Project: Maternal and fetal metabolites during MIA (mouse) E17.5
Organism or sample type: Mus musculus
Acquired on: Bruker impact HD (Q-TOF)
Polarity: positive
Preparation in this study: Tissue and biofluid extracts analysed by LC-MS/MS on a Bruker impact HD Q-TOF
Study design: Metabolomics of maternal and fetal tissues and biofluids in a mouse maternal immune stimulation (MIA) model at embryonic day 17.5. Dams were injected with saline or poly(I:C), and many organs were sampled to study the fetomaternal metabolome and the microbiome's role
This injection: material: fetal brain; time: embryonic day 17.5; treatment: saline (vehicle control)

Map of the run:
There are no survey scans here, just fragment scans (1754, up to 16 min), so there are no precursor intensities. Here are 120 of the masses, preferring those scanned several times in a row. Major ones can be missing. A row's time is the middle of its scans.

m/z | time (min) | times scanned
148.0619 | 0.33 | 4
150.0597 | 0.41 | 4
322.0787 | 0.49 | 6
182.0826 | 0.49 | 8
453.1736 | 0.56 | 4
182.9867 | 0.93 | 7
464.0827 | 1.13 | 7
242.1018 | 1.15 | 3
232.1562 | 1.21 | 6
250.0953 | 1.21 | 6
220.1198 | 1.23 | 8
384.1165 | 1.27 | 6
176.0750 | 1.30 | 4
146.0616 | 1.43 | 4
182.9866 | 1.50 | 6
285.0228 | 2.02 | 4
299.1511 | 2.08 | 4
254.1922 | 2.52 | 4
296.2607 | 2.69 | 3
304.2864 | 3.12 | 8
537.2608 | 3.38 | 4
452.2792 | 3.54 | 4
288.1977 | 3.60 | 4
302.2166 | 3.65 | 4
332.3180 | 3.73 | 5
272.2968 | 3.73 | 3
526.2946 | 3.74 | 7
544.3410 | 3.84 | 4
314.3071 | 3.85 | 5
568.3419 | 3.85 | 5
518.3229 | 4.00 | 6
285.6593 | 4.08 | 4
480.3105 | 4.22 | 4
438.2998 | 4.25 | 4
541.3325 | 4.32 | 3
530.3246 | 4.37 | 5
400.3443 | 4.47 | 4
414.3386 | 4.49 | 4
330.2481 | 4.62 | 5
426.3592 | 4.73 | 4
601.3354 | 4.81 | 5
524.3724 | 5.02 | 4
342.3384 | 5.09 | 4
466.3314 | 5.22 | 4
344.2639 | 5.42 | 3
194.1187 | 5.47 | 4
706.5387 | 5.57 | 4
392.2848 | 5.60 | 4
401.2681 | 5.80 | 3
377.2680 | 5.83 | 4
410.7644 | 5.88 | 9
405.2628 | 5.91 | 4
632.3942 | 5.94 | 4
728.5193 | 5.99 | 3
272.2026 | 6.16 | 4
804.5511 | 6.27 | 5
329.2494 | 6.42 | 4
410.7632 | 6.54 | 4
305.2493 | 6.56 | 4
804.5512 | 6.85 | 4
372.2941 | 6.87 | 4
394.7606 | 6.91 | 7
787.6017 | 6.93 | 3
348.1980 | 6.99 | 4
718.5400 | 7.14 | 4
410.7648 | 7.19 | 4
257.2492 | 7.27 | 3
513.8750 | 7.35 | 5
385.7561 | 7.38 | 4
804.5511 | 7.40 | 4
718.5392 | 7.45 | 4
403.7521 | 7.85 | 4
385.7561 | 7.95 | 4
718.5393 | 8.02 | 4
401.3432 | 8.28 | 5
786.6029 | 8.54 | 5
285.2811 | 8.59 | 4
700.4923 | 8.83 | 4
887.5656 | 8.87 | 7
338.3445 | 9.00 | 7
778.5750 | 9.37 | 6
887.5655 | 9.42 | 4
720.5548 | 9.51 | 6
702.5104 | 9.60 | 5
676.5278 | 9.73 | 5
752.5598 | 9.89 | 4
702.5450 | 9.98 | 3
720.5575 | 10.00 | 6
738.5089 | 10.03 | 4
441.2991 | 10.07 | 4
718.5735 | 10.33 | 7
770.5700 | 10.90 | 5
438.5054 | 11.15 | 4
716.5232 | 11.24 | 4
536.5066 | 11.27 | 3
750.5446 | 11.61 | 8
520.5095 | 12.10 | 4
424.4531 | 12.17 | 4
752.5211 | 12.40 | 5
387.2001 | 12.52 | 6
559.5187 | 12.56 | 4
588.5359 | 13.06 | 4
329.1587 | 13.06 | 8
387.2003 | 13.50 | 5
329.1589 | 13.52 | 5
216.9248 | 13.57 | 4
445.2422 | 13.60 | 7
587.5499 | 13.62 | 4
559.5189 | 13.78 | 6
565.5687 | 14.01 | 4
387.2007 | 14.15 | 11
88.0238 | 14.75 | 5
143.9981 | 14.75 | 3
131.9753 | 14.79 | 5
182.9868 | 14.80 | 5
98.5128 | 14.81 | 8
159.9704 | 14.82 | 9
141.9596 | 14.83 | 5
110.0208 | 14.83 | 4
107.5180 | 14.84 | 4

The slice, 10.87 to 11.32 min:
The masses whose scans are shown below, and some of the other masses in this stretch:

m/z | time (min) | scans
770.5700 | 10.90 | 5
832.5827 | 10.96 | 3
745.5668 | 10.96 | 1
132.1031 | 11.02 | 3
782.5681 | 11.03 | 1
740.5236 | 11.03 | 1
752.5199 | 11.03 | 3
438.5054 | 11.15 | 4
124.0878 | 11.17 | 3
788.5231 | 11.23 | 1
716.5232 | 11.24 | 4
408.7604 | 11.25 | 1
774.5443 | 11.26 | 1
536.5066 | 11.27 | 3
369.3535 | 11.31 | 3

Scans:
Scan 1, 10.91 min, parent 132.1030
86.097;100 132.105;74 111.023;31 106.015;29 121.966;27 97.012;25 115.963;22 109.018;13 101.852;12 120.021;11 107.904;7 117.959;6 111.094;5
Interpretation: Losses from the precursor: CH2O2 to 86.097. Fragments with one fitting formula: 86.097 C5H12N+. Formula: undetermined. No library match.

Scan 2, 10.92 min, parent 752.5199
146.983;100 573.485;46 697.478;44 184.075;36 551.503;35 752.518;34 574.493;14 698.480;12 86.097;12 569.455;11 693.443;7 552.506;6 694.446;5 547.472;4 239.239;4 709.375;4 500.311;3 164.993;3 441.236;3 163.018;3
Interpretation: A weak lead: PC 32:2, C40H76NO8P, [M+Na]+.
Peaks: 86.097 = C5H12N+; 146.983 = C2H5NaO4P+; 694.446 = C36H66NNaO8P+; 697.478 = C37H71NaO8P+; 752.518 = precursor

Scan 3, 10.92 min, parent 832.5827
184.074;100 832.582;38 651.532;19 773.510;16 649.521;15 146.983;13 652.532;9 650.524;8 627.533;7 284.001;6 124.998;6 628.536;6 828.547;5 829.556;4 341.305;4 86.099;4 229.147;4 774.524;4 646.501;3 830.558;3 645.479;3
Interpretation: Ion formula probably C46H84NNaO8P+. Class: Glycerophospholipids.
Peaks: 146.983 = C2H5NaO4P+; 341.305 = C21H41O3+; 773.510 = C43H75NaO8P+; 832.582 = precursor

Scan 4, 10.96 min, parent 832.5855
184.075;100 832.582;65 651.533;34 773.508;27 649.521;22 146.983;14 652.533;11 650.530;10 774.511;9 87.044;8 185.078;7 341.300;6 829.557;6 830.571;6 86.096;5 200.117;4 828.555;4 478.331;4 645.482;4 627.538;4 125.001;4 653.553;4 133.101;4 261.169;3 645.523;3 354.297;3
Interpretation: Ion formula probably C46H84NNaO8P+. Class: Glycerophospholipids.
Peaks: 87.044 = C4H7O2+; 146.983 = C2H5NaO4P+; 773.508 = C43H75NaO8P+; 832.582 = precursor

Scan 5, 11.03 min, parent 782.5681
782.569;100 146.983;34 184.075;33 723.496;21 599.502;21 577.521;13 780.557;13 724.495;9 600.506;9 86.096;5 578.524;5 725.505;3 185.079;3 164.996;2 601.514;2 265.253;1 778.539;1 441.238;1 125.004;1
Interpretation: The ion is C42H82NNaO8P+. Class: Glycerophospholipids.
Peaks: 86.096 = C5H12N+; 146.983 = C2H5NaO4P+; 723.496 = C39H73NaO8P+; 724.495 = C38H72NNaO8P+; 782.569 = precursor

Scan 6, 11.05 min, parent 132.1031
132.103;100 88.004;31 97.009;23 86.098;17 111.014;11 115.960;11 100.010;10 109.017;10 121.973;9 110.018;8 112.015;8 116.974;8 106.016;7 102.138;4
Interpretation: The ion is C6H14NO2+.

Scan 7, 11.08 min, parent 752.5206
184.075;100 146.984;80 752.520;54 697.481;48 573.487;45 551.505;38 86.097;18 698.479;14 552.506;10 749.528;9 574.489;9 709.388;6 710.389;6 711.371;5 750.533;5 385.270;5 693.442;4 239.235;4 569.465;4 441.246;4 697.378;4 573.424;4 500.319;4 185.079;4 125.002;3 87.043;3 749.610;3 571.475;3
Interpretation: Ion formula probably C40H76NNaO8P+.
Peaks: 86.097 = C5H12N+; 146.984 = C2H5NaO4P+; 752.520 = precursor

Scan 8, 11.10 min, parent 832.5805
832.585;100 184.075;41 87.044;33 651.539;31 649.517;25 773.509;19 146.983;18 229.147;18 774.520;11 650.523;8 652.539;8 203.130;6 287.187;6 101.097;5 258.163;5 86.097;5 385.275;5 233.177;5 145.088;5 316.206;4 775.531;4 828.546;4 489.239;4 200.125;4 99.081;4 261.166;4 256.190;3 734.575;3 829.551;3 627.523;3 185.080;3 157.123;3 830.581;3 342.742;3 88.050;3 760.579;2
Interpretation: C48H83NO8P+; most likely C48H82NO8P as [M+H]+. No structure assigned. Class: Glycerophospholipids. This scan alone may not settle the call.
Peaks: 86.097 = C5H12N+; 87.044 = C4H7O2+; 99.081 = C6H11O+; 101.097 = C6H13O+; 145.088 = C7H13O3+; 157.123 = C9H17O2+; 184.075 = C5H15NO4P+; 203.130 = C10H19O4+; 229.147 = C12H21O4+; 233.177 = C12H25O4+; 256.190 = C14H26NO3+; 261.166 = C20H21+; 287.187 = C15H27O5+; 775.531 = C45H76O8P+; 832.585 = precursor

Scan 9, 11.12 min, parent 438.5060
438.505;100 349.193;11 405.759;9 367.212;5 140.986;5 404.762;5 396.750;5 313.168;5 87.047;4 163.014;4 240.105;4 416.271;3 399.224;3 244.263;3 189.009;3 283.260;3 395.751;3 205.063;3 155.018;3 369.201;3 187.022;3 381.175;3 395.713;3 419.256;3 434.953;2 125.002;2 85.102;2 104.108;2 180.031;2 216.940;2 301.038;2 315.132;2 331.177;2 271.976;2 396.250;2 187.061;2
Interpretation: Fragments with one fitting formula: 104.108 C5H14NO+, 85.102 C6H13+. Formula: undetermined. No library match.

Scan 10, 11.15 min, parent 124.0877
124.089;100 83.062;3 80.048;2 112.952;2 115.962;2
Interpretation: Ion formula probably C6H10N3+.

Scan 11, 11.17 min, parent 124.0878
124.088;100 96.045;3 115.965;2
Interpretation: Ion formula probably C6H10N3+. This scan alone may not settle the call.

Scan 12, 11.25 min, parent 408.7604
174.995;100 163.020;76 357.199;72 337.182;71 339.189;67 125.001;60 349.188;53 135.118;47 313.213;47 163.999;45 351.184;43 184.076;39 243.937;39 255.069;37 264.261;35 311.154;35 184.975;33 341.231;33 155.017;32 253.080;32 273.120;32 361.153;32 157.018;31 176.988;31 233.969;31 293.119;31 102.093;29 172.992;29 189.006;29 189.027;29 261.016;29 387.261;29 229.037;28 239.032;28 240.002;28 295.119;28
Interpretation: Fragments with one fitting formula: 135.118 C10H15+, 102.093 C5H12NO+. Formula: undetermined. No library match.

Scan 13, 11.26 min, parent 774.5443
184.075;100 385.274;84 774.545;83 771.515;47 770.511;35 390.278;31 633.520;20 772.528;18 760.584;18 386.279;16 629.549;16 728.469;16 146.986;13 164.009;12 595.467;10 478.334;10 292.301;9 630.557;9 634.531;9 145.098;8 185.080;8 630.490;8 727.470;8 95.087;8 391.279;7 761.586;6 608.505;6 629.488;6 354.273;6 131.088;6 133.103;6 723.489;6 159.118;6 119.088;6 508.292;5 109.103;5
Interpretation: The ion is C45H77NO7P+. Class: Glycerophospholipids.
Peaks: 95.087 = C7H11+; 119.088 = C9H11+; 133.103 = C10H13+; 146.986 = C4H4O4P+; 159.118 = C12H15+; 184.075 = C5H15NO4P+; 292.301 = C20H38N+; 634.531 = C39H73NO3P+; 774.545 = precursor

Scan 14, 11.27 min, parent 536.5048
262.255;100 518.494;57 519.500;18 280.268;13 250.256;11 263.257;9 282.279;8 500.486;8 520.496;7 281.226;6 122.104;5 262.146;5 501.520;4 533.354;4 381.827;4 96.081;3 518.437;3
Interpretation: C34H66NO3+; most likely C34H65NO3 as [M+H]+. No structure assigned. Class: Sphingolipids.
Peaks: 250.256 = C17H32N+; 262.255 = C18H32N+; 280.268 = C18H34NO+; 282.279 = C18H36NO+; 500.486 = C34H62NO+; 518.494 = C34H64NO2+

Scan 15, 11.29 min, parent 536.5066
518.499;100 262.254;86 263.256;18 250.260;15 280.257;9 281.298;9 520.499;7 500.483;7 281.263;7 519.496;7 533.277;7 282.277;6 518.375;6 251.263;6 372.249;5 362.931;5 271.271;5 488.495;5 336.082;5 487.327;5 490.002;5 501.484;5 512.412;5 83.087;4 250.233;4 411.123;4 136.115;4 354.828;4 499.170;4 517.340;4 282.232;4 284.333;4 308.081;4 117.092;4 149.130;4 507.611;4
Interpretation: C34H66NO3+; most likely C34H65NO3 as [M+H]+. No structure assigned. Class: Sphingolipids. This scan alone may not settle the call.
Peaks: 83.087 = C6H11+; 262.254 = C18H32N+; 500.483 = C34H62NO+; 518.499 = C34H64NO2+

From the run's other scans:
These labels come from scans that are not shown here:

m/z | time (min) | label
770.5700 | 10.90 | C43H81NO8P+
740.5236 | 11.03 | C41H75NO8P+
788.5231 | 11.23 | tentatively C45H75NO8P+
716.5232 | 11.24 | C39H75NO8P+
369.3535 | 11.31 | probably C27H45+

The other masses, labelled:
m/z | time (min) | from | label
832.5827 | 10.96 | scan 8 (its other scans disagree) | probably C48H82NO8P [M+H]+
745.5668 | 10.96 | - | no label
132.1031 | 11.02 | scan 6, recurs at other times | probably C6H14NO2+ (perhaps background, or a peak's tail)
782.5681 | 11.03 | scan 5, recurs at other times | C42H82NNaO8P+ (perhaps background, or a peak's tail)
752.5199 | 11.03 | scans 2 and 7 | tentatively PC 32:2, C40H76NO8P [M+Na]+
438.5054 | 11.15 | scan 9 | no label
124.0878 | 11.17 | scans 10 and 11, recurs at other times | tentatively C6H10N3+ (perhaps background, or a peak's tail)
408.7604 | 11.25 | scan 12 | no label
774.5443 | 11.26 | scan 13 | C45H77NO7P+
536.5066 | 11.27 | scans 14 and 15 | probably C34H65NO3 [M+H]+